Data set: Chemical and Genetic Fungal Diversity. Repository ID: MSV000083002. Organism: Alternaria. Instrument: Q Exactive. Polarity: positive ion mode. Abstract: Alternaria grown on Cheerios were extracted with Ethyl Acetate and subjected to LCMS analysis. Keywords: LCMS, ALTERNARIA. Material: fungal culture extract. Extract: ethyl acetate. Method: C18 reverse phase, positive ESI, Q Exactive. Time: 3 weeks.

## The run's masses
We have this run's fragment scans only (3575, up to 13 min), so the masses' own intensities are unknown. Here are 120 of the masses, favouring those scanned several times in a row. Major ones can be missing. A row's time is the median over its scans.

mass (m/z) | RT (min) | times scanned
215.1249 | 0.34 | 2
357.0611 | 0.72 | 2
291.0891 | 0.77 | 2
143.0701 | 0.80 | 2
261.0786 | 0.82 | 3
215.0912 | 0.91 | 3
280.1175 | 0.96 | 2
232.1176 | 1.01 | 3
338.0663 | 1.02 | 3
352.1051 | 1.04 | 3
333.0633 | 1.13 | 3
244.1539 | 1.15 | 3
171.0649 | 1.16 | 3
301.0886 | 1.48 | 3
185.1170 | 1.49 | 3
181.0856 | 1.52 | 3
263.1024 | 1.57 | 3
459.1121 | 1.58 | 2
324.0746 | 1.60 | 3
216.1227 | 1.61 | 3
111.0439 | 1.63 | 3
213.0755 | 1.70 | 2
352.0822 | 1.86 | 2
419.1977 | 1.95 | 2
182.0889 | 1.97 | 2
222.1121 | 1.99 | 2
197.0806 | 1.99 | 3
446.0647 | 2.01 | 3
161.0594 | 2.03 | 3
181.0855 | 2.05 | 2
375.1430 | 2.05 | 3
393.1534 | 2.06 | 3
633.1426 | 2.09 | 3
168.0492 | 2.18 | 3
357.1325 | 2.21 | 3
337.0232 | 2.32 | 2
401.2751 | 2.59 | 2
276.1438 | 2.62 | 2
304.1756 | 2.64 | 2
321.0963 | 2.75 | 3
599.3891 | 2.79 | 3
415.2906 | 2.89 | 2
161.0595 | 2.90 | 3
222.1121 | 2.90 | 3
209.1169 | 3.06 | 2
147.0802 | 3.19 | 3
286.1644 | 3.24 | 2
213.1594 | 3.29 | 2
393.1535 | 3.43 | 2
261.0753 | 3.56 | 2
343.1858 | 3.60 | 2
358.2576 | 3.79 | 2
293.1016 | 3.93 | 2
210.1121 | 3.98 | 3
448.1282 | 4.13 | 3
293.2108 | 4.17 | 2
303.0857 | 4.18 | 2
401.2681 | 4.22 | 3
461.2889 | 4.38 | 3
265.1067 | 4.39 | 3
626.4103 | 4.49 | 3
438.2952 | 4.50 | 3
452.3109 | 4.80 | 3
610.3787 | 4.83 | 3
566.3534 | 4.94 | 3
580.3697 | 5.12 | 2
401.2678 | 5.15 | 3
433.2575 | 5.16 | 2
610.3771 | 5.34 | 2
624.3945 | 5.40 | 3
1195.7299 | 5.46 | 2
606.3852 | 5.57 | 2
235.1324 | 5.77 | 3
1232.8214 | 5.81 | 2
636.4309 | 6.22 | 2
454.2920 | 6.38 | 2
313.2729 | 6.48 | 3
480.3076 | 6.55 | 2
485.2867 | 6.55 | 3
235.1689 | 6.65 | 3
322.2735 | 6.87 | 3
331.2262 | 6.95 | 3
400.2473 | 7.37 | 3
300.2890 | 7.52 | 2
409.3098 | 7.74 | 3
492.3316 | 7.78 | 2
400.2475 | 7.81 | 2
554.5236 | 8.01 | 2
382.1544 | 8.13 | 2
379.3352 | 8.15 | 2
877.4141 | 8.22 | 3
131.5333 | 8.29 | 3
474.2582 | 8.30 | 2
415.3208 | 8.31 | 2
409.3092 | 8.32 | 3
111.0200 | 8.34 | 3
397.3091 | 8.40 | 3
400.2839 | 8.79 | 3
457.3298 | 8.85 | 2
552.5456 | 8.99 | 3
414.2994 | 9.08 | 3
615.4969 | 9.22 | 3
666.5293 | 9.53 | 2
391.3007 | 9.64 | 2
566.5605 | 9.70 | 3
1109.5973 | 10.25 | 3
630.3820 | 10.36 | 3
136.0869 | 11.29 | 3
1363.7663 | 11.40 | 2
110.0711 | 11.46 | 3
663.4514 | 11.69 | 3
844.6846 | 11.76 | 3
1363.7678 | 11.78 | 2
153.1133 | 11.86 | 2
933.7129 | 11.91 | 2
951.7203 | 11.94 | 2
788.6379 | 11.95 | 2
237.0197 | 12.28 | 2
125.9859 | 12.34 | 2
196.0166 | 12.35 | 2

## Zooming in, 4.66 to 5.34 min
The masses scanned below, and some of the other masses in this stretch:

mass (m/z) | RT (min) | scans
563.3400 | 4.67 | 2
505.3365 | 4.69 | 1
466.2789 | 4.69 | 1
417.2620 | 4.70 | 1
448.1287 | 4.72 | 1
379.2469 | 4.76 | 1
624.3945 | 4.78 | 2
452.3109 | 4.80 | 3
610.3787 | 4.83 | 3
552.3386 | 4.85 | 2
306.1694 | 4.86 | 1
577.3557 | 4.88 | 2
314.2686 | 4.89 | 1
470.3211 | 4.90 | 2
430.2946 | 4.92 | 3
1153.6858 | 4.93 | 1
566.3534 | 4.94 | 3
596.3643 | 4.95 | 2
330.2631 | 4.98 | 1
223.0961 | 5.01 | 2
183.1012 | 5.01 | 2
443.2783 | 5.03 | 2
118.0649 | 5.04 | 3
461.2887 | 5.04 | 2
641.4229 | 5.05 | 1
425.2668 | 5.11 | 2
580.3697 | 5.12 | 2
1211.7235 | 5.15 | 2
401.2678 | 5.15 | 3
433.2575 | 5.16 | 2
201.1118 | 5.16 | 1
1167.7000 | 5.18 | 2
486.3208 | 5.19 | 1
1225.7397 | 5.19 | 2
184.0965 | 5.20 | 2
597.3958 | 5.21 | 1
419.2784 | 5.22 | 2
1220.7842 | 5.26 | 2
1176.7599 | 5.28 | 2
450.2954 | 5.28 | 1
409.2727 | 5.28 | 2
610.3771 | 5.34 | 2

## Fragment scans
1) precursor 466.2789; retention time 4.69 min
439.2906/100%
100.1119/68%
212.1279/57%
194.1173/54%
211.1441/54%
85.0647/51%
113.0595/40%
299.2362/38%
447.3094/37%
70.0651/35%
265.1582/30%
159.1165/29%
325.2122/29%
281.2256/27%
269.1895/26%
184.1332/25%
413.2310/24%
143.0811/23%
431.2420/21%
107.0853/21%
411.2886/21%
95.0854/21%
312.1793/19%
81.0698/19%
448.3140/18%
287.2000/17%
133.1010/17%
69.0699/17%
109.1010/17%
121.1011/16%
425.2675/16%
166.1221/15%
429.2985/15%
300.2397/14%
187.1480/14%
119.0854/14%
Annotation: Ion formula C25H40NO7+; adduct and structure open. This scan alone may not settle the call.
Fragment ions:
- 431.2420 C25H35O6+ (H2O + NH3 lost)
- 413.2310 C25H33O5+ (2 H2O + NH3 lost)
- 312.1793 C16H26NO5+
- 299.2362 C21H31O+
- 287.2000 C19H27O2+
- 281.2256 C21H29+
- 269.1895 C19H25O+
- 212.1279 C11H18NO3+
- 194.1173 C11H16NO2+
- 187.1480 C14H19+
- 184.1332 C10H18NO2+
- 166.1221 C10H16NO+
- 159.1165 C12H15+
- 133.1010 C10H13+
- 121.1011 C9H13+
- 119.0854 C9H11+
- 113.0595 C6H9O2+
- 109.1010 C8H13+
- 107.0853 C8H11+
- 95.0854 C7H11+
- 85.0647 C5H9O+
- 81.0698 C6H9+
- 69.0699 C5H9+

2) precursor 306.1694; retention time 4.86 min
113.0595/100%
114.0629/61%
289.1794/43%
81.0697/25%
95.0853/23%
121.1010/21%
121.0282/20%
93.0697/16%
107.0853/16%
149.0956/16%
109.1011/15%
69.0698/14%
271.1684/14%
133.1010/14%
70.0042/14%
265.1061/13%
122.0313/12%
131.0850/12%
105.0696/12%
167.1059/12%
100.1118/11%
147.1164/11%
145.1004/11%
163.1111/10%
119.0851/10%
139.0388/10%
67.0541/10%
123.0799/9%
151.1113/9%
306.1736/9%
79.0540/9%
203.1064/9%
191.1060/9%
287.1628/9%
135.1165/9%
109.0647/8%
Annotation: Likely formula C17H20O4 ([M+NH4]+, ion C17H24NO4+).
Fragment ions:
- 203.1064 C13H15O2+
- 191.1060 C12H15O2+
- 167.1059 C10H15O2+
- 163.1111 C11H15O+
- 151.1113 C10H15O+
- 149.0956 C10H13O+
- 147.1164 C11H15+
- 145.1004 C11H13+
- 139.0388 C7H7O3+
- 135.1165 C10H15+
- 133.1010 C10H13+
- 131.0850 C10H11+
- 123.0799 C8H11O+
- 121.1010 C9H13+
- 121.0282 C7H5O2+
- 119.0851 C9H11+
- 113.0595 C6H9O2+
- 109.1011 C8H13+
- 109.0647 C7H9O+
- 107.0853 C8H11+
- 105.0696 C8H9+
- 95.0853 C7H11+
- 93.0697 C7H9+
- 81.0697 C6H9+
- 79.0540 C6H7+
- 69.0698 C5H9+
- 67.0541 C5H7+

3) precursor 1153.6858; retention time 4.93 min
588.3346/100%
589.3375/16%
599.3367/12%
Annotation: Ion formula probably C56H94N10NaO14+. Another ion of the same compound would help confirm this. Much of the strong signal is not assigned to this ion.

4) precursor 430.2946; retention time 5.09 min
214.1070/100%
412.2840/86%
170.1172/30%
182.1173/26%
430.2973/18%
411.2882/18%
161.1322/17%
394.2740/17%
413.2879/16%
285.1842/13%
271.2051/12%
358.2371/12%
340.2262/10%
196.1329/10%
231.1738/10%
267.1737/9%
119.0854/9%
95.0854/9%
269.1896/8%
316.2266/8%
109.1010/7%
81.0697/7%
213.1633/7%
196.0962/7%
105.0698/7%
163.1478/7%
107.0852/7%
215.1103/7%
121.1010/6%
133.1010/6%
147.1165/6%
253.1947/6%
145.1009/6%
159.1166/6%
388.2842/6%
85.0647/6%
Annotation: Level 3: C26H39NO4 | [M+H]+ | C1C(C)CC2C=CC(C3(C)OC3C)C(C(=O)c3c(O)c(C(C)CC)n(C)c3O)C2C1C or isomer.
Fragment ions:
- 430.2973 C26H40NO4+ (precursor)
- 412.2840 C26H38NO3+ (H2O lost)
- 394.2740 C26H36NO2+ (2 H2O lost)
- 388.2842 C24H38NO3+ (C2H2O lost)
- 358.2371 C22H32NO3+ (C4H8O lost)
- 340.2262 C22H30NO2+ (C4H10O2 lost)
- 316.2266 C20H30NO2+
- 285.1842 C19H25O2+
- 231.1738 C16H23O+
- 214.1070 C10H16NO4+
- 213.1633 C16H21+
- 196.1329 C11H18NO2+
- 196.0962 C10H14NO3+
- 182.1173 C10H16NO2+
- 170.1172 C9H16NO2+
- 163.1478 C12H19+
- 161.1322 C12H17+
- 159.1166 C12H15+
- 147.1165 C11H15+
- 145.1009 C11H13+
- 121.1010 C9H13+
- 119.0854 C9H11+
- 109.1010 C8H13+
- 107.0852 C8H11+
- 105.0698 C8H9+
- 95.0854 C7H11+
- 81.0697 C6H9+

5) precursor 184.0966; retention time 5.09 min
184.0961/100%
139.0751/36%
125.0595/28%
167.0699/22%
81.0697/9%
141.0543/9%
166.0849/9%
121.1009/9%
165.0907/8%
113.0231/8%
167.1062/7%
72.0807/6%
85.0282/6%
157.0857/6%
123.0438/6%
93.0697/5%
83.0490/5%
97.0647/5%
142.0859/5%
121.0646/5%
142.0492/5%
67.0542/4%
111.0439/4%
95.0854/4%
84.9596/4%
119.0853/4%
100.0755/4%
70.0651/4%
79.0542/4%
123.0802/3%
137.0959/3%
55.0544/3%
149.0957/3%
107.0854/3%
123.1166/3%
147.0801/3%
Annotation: Ion formula C9H14NO3+; adduct and structure open.
Fragment ions:
- 184.0961 C9H14NO3+ (precursor)
- 167.0699 C9H11O3+ (NH3 lost)
- 157.0857 C8H13O3+ (HCN lost)
- 142.0859 C7H12NO2+ (C2H2O lost)
- 142.0492 C6H8NO3+ (C3H6 lost)
- 141.0543 C7H9O3+ (C2H5N lost)
- 139.0751 C8H11O2+ (CH3NO lost)
- 125.0595 C7H9O2+ (C2H5NO lost)
- 123.0802 C8H11O+ (CH3NO2 lost)
- 123.0438 C7H7O2+ (C2H7NO lost)
- 121.0646 C8H9O+ (CH5NO2 lost)
- 113.0231 C5H5O3+ (C4H9N lost)
- 111.0439 C6H7O2+ (C3H7NO lost)
- 107.0854 C8H11+ (CH3NO3 lost)
- 100.0755 C5H10NO+ (C4H4O2 lost)
- 97.0647 C6H9O+ (C3H5NO2 lost)
- 95.0854 C7H11+ (C2H3NO3 lost)
- 93.0697 C7H9+ (C2H5NO3 lost)
- 85.0282 C4H5O2+ (C5H9NO lost)
- 83.0490 C5H7O+
- 81.0697 C6H9+
- 79.0542 C6H7+
- 72.0807 C4H10N+
- 70.0651 C4H8N+
- 67.0542 C5H7+
- 55.0544 C4H7+

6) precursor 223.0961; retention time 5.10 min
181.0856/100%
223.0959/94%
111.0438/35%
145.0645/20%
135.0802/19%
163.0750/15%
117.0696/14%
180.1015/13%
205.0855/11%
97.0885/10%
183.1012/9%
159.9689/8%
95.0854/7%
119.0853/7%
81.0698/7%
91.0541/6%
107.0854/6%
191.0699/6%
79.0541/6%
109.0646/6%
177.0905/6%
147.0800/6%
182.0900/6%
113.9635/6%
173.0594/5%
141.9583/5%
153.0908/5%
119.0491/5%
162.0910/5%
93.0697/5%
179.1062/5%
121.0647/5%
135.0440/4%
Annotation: Ion formula C12H15O4+; adduct and structure open.
Fragment ions:
- 223.0959 C12H15O4+ (precursor)
- 205.0855 C12H13O3+ (H2O lost)
- 191.0699 C11H11O3+ (CH4O lost)
- 181.0856 C10H13O3+ (C2H2O lost)
- 179.1062 C11H15O2+ (CO2 lost)
- 177.0905 C11H13O2+ (CH2O2 lost)
- 173.0594 C11H9O2+
- 163.0750 C10H11O2+ (C2H4O2 lost)
- 153.0908 C9H13O2+ (C3H2O2 lost)
- 147.0800 C10H11O+ (C2H4O3 lost)
- 145.0645 C10H9O+ (C2H6O3 lost)
- 135.0802 C9H11O+ (C3H4O3 lost)
- 135.0440 C8H7O2+ (C4H8O2 lost)
- 121.0647 C8H9O+
- 119.0853 C9H11+
- 119.0491 C8H7O+
- 117.0696 C9H9+
- 111.0438 C6H7O2+
- 109.0646 C7H9O+
- 107.0854 C8H11+
- 95.0854 C7H11+
- 93.0697 C7H9+
- 91.0541 C7H7+
- 81.0698 C6H9+
- 79.0541 C6H7+

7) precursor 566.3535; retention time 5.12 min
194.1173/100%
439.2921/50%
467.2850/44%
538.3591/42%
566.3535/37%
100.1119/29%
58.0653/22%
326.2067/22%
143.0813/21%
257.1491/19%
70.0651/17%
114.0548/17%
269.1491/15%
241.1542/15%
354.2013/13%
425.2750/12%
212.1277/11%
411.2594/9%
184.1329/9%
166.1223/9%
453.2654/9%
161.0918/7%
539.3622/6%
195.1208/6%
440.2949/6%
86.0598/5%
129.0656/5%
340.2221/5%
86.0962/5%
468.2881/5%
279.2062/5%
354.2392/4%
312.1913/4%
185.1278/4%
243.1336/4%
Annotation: Ion formula C28H48N5O7+; adduct and structure open. Likely class: Peptidomimetics.
Fragment ions:
- 566.3535 C28H48N5O7+ (precursor)
- 538.3591 C27H48N5O6+ (CO lost)
- 467.2850 C23H39N4O6+ (C5H9NO lost)
- 425.2750 C21H37N4O5+
- 411.2594 C20H35N4O5+
- 354.2013 C17H28N3O5+
- 340.2221 C17H30N3O4+
- 326.2067 C16H28N3O4+
- 312.1913 C15H26N3O4+
- 279.2062 C16H27N2O2+
- 269.1491 C13H21N2O4+
- 257.1491 C12H21N2O4+
- 243.1336 C11H19N2O4+
- 241.1542 C12H21N2O3+
- 212.1277 C11H18NO3+
- 194.1173 C11H16NO2+
- 185.1278 C9H17N2O2+
- 184.1329 C10H18NO2+
- 166.1223 C10H16NO+
- 161.0918 C6H13N2O3+
- 143.0813 C6H11N2O2+
- 129.0656 C5H9N2O2+
- 114.0548 C5H8NO2+
- 100.1119 C6H14N+
- 86.0962 C5H12N+
- 86.0598 C4H8NO+
- 70.0651 C4H8N+
- 58.0653 C3H8N+

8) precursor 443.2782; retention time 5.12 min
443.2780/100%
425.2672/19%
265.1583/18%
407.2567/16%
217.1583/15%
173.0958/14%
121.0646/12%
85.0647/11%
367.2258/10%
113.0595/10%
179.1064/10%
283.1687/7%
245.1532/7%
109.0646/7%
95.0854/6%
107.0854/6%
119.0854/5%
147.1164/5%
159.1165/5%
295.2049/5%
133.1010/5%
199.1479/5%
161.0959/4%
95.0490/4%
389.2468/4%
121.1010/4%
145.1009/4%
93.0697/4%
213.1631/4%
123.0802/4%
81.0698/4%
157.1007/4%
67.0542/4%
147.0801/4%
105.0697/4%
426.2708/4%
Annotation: Ion formula C27H39O5+; adduct and structure open.
Fragment ions:
- 443.2780 C27H39O5+ (precursor)
- 425.2672 C27H37O4+ (H2O lost)
- 407.2567 C27H35O3+ (2 H2O lost)
- 389.2468 C27H33O2+ (3 H2O lost)
- 367.2258 C24H31O3+ (C3H8O2 lost)
- 295.2049 C21H27O+
- 283.1687 C19H23O2+
- 265.1583 C19H21O+
- 245.1532 C16H21O2+
- 217.1583 C15H21O+
- 213.1631 C16H21+
- 199.1479 C15H19+
- 179.1064 C11H15O2+
- 173.0958 C12H13O+
- 161.0959 C11H13O+
- 159.1165 C12H15+
- 157.1007 C12H13+
- 147.1164 C11H15+
- 147.0801 C10H11O+
- 145.1009 C11H13+
- 133.1010 C10H13+
- 123.0802 C8H11O+
- 121.1010 C9H13+
- 121.0646 C8H9O+
- 119.0854 C9H11+
- 113.0595 C6H9O2+
- 109.0646 C7H9O+
- 107.0854 C8H11+
- 105.0697 C8H9+
- 95.0854 C7H11+
- 95.0490 C6H7O+
- 93.0697 C7H9+
- 85.0647 C5H9O+
- 81.0698 C6H9+
- 67.0542 C5H7+

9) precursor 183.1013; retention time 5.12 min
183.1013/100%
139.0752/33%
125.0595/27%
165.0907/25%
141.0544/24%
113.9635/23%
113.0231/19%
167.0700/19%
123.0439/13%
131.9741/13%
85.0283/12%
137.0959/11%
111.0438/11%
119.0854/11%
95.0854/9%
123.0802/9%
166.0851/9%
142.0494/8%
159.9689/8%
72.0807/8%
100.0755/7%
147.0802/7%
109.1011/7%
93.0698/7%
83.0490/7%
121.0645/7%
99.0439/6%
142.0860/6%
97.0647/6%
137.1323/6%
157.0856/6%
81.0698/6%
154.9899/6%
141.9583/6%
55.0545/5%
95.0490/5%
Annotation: The ion is best explained as C10H15O3+.
Fragment ions:
- 183.1013 C10H15O3+ (precursor)
- 167.0700 C9H11O3+ (CH4 lost)
- 165.0907 C10H13O2+ (H2O lost)
- 157.0856 C8H13O3+ (C2H2 lost)
- 147.0802 C10H11O+ (2 H2O lost)
- 141.0544 C7H9O3+ (C3H6 lost)
- 139.0752 C8H11O2+ (C2H4O lost)
- 137.0959 C9H13O+ (CH2O2 lost)
- 125.0595 C7H9O2+ (C3H6O lost)
- 123.0802 C8H11O+ (C2H4O2 lost)
- 123.0439 C7H7O2+ (C3H8O lost)
- 121.0645 C8H9O+ (C2H6O2 lost)
- 119.0854 C9H11+ (CH2O2 + H2O lost)
- 113.0231 C5H5O3+ (C5H10 lost)
- 111.0438 C6H7O2+ (C4H8O lost)
- 109.1011 C8H13+ (C2H2O3 lost)
- 99.0439 C5H7O2+ (C5H8O lost)
- 97.0647 C6H9O+ (C4H6O2 lost)
- 95.0854 C7H11+ (C3H4O3 lost)
- 95.0490 C6H7O+ (C4H8O2 lost)
- 93.0698 C7H9+ (C3H6O3 lost)
- 85.0283 C4H5O2+ (C6H10O lost)
- 83.0490 C5H7O+
- 81.0698 C6H9+
- 55.0545 C4H7+

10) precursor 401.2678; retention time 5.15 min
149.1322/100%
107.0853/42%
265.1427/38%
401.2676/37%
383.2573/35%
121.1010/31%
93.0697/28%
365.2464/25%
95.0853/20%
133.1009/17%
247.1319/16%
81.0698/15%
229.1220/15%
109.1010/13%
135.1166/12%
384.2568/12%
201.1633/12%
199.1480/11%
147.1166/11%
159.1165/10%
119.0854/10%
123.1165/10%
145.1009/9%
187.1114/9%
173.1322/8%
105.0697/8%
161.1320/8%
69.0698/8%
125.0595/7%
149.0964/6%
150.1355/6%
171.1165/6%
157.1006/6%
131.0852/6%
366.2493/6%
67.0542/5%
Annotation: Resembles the [M+H-H2O]+ spectrum of terpestacin (CC1=CCC2(C)C(=O)C(O)=C(C(C)CO)C2CC=C(C)C(O)CCC(C)=CCC1, m/z 385.2737); the precursor differs by +O. Ion formula C25H37O4+. The formula is firmer than the structure.
Fragment ions:
- 401.2676 C25H37O4+ (precursor)
- 383.2573 C25H35O3+ (H2O lost)
- 365.2464 C25H33O2+ (2 H2O lost)
- 247.1319 C15H19O3+
- 229.1220 C15H17O2+
- 201.1633 C15H21+
- 173.1322 C13H17+
- 161.1320 C12H17+
- 159.1165 C12H15+
- 157.1006 C12H13+
- 149.1322 C11H17+
- 149.0964 C10H13O+
- 147.1166 C11H15+
- 145.1009 C11H13+
- 135.1166 C10H15+
- 133.1009 C10H13+
- 123.1165 C9H15+
- 121.1010 C9H13+
- 119.0854 C9H11+
- 109.1010 C8H13+
- 107.0853 C8H11+
- 105.0697 C8H9+
- 95.0853 C7H11+
- 93.0697 C7H9+
- 81.0698 C6H9+

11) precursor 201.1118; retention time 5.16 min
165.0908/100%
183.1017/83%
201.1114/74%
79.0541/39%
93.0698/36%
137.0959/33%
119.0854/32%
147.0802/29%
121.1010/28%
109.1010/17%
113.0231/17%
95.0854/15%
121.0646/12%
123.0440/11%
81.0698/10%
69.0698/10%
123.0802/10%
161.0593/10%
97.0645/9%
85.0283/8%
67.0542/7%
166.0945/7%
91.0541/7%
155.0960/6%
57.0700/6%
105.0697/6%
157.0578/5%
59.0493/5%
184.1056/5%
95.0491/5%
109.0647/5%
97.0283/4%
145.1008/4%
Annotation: Ion formula C10H17O4+; adduct and structure open.
Fragment ions:
- 201.1114 C10H17O4+ (precursor)
- 183.1017 C10H15O3+ (H2O lost)
- 165.0908 C10H13O2+ (2 H2O lost)
- 147.0802 C10H11O+ (3 H2O lost)
- 137.0959 C9H13O+ (CH2O2 + H2O lost)
- 123.0802 C8H11O+ (C2H6O3 lost)
- 123.0440 C7H7O2+
- 121.1010 C9H13+ (CH4O4 lost)
- 121.0646 C8H9O+
- 119.0854 C9H11+
- 113.0231 C5H5O3+ (C5H12O lost)
- 109.1010 C8H13+ (C2H4O4 lost)
- 109.0647 C7H9O+ (C3H8O3 lost)
- 105.0697 C8H9+
- 97.0645 C6H9O+
- 97.0283 C5H5O2+
- 95.0854 C7H11+
- 95.0491 C6H7O+
- 93.0698 C7H9+
- 91.0541 C7H7+
- 85.0283 C4H5O2+
- 81.0698 C6H9+
- 79.0541 C6H7+
- 69.0698 C5H9+
- 67.0542 C5H7+
- 59.0493 C3H7O+
- 57.0700 C4H9+

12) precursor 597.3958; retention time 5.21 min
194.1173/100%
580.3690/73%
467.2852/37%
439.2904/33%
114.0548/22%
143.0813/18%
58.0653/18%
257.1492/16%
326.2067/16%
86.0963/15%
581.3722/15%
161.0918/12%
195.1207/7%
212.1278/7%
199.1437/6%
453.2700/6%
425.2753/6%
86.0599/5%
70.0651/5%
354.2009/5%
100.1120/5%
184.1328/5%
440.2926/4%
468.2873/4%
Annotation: [M+NH4]+ of C29H49N5O7; probably destruxin B2, CC(C)CC1OC(=O)CCNC(=O)C(C)N(C)C(=O)C(C(C)C)N(C)C(=O)C(C(C)C)NC(=O)C2CCCN2C1=O or a near isomer. Likely class: Peptidomimetics.
Fragment ions:
- 580.3690 C29H50N5O7+ (NH3 lost)
- 467.2852 C23H39N4O6+
- 453.2700 C22H37N4O6+
- 439.2904 C22H39N4O5+
- 425.2753 C21H37N4O5+
- 354.2009 C17H28N3O5+
- 326.2067 C16H28N3O4+
- 257.1492 C12H21N2O4+
- 212.1278 C11H18NO3+
- 199.1437 C10H19N2O2+
- 194.1173 C11H16NO2+
- 184.1328 C10H18NO2+
- 161.0918 C6H13N2O3+
- 143.0813 C6H11N2O2+
- 114.0548 C5H8NO2+
- 100.1120 C6H14N+
- 86.0963 C5H12N+
- 86.0599 C4H8NO+
- 70.0651 C4H8N+
- 58.0653 C3H8N+

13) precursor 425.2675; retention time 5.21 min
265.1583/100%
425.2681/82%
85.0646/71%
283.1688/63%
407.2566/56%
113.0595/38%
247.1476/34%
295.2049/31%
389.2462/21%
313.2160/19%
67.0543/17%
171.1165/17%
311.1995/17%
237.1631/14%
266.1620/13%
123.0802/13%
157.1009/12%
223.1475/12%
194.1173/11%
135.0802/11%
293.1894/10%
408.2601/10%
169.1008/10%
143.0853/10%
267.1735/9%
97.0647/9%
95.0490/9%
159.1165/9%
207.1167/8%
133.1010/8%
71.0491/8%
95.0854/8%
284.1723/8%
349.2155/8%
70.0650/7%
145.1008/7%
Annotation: Ion formula probably C27H37O4+.
Fragment ions:
- 425.2681 C27H37O4+ (precursor)
- 407.2566 C27H35O3+ (H2O lost)
- 389.2462 C27H33O2+ (2 H2O lost)
- 349.2155 C24H29O2+ (C3H8O2 lost)
- 313.2160 C21H29O2+
- 311.1995 C21H27O2+
- 295.2049 C21H27O+
- 293.1894 C21H25O+
- 283.1688 C19H23O2+
- 267.1735 C19H23O+
- 265.1583 C19H21O+
- 247.1476 C19H19+
- 237.1631 C18H21+
- 223.1475 C17H19+
- 207.1167 C16H15+
- 171.1165 C13H15+
- 169.1008 C13H13+
- 159.1165 C12H15+
- 157.1009 C12H13+
- 145.1008 C11H13+
- 143.0853 C11H11+
- 135.0802 C9H11O+
- 133.1010 C10H13+
- 123.0802 C8H11O+
- 113.0595 C6H9O2+
- 97.0647 C6H9O+
- 95.0854 C7H11+
- 95.0490 C6H7O+
- 85.0646 C5H9O+
- 71.0491 C4H7O+
- 67.0543 C5H7+

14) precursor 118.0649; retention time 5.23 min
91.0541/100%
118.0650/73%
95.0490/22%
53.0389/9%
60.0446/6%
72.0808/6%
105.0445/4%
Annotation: Ion formula C8H8N+; adduct and structure open.
Fragment ions:
- 118.0650 C8H8N+ (precursor)
- 91.0541 C7H7+ (HCN lost)
- 53.0389 C4H5+ (C4H3N lost)

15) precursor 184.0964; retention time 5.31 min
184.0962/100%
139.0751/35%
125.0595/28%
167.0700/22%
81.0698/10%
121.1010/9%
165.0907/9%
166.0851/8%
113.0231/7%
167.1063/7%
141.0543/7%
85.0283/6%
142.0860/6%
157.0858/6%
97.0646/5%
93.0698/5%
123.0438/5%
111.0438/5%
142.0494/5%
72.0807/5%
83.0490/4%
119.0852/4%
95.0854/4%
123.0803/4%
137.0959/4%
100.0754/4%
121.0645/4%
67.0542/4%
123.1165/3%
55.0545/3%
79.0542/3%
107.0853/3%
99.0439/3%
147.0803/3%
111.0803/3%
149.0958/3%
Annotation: Ion formula C9H14NO3+; adduct and structure open.
Fragment ions:
- 184.0962 C9H14NO3+ (precursor)
- 167.0700 C9H11O3+ (NH3 lost)
- 166.0851 C9H12NO2+ (H2O lost)
- 157.0858 C8H13O3+ (HCN lost)
- 142.0860 C7H12NO2+ (C2H2O lost)
- 142.0494 C6H8NO3+ (C3H6 lost)
- 141.0543 C7H9O3+ (C2H5N lost)
- 139.0751 C8H11O2+ (CH3NO lost)
- 125.0595 C7H9O2+ (C2H5NO lost)
- 123.0803 C8H11O+ (CH3NO2 lost)
- 123.0438 C7H7O2+ (C2H7NO lost)
- 121.0645 C8H9O+ (CH5NO2 lost)
- 113.0231 C5H5O3+ (C4H9N lost)
- 111.0803 C7H11O+ (C2H3NO2 lost)
- 111.0438 C6H7O2+ (C3H7NO lost)
- 107.0853 C8H11+ (CH3NO3 lost)
- 100.0754 C5H10NO+ (C4H4O2 lost)
- 99.0439 C5H7O2+ (C4H7NO lost)
- 97.0646 C6H9O+ (C3H5NO2 lost)
- 95.0854 C7H11+ (C2H3NO3 lost)
- 93.0698 C7H9+ (C2H5NO3 lost)
- 85.0283 C4H5O2+ (C5H9NO lost)
- 83.0490 C5H7O+
- 81.0698 C6H9+
- 79.0542 C6H7+
- 72.0807 C4H10N+
- 67.0542 C5H7+
- 55.0545 C4H7+

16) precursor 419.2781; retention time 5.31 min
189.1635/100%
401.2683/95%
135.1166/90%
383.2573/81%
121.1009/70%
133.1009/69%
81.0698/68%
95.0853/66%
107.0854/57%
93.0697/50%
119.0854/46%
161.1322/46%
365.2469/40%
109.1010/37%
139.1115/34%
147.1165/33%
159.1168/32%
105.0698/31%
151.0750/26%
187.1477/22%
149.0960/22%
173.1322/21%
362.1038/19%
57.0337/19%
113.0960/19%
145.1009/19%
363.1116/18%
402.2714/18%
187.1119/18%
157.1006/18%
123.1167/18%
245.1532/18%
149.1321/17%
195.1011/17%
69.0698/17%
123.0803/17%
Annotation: Likely formula C25H38O5 ([M+H]+, ion C25H39O5+).
Fragment ions:
- 401.2683 C25H37O4+ (H2O lost)
- 383.2573 C25H35O3+ (2 H2O lost)
- 365.2469 C25H33O2+ (3 H2O lost)
- 245.1532 C16H21O2+
- 195.1011 C11H15O3+
- 189.1635 C14H21+
- 187.1477 C14H19+
- 187.1119 C13H15O+
- 173.1322 C13H17+
- 161.1322 C12H17+
- 159.1168 C12H15+
- 157.1006 C12H13+
- 151.0750 C9H11O2+
- 149.1321 C11H17+
- 149.0960 C10H13O+
- 147.1165 C11H15+
- 145.1009 C11H13+
- 139.1115 C9H15O+
- 135.1166 C10H15+
- 133.1009 C10H13+
- 123.1167 C9H15+
- 123.0803 C8H11O+
- 121.1009 C9H13+
- 119.0854 C9H11+
- 113.0960 C7H13O+
- 109.1010 C8H13+
- 107.0854 C8H11+
- 105.0698 C8H9+
- 95.0853 C7H11+
- 93.0697 C7H9+
- 81.0698 C6H9+
- 69.0698 C5H9+
- 57.0337 C3H5O+

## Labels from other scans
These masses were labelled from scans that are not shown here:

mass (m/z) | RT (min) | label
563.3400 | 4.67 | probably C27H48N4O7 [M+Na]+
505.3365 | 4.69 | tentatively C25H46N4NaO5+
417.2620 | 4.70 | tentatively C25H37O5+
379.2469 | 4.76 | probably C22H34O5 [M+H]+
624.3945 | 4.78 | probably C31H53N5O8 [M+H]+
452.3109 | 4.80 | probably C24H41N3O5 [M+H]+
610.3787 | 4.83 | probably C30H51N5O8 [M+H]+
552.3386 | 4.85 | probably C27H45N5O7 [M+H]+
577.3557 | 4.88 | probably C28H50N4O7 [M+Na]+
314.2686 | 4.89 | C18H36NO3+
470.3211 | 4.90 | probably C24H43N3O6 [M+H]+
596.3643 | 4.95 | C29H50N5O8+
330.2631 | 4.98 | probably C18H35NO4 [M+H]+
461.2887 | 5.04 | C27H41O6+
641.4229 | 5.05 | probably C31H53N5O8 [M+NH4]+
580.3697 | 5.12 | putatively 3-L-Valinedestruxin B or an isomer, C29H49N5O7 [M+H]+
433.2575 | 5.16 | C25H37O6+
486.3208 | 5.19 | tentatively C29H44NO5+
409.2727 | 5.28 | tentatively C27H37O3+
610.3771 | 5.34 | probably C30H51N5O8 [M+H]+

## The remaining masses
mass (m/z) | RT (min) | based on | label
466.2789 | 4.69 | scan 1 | probably C25H40NO7+
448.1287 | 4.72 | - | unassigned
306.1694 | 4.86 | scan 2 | probably C17H20O4 [M+NH4]+
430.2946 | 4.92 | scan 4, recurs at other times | tentatively CCC(C)c1c(O)c(C(=O)C2C3C(C)CC(C)CC3C=CC2C2(C)OC2C)c(O)n1C or an isomer, C26H39NO4 [M+H]+ (perhaps background, or a peak's tail)
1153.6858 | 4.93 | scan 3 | tentatively C56H94N10NaO14+ (the spectrum may be mixed)
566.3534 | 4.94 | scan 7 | C28H48N5O7+
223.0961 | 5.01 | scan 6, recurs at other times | C12H15O4+ (perhaps background, or a peak's tail)
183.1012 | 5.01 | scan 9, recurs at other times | C10H15O3+ (perhaps background, or a peak's tail)
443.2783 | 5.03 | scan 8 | C27H39O5+
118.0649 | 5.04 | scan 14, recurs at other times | C8H8N+ (perhaps background, or a peak's tail)
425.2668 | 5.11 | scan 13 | tentatively C27H37O4+
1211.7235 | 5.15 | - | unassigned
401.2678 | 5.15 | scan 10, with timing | probably [M+H-H2O]+ of the molecule that gives 419.2784 (C25H38O5)
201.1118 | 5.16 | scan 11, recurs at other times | C10H17O4+ (perhaps background, or a peak's tail)
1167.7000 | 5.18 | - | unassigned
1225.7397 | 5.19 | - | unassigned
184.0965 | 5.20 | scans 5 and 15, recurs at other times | C9H14NO3+ (perhaps background, or a peak's tail)
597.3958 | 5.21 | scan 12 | likely destruxin B2 or an isomer, C29H49N5O7 [M+NH4]+
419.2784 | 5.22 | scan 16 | probably C25H38O5 [M+H]+
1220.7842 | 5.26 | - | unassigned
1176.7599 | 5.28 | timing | probably [2M+NH4]+ of the molecule that gives 597.3958 (likely destruxin B2 or an isomer)
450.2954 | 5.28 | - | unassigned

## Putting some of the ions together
- At 5.21 min, 2 masses probably come from one molecule, likely destruxin B2 or an isomer (C29H49N5O7): 597.3958 [M+NH4]+ and 1176.7599 [2M+NH4]+.
- At 5.22 min, 2 masses probably come from one molecule, C25H38O5: 419.2784 [M+H]+ and 401.2678 [M+H-H2O]+.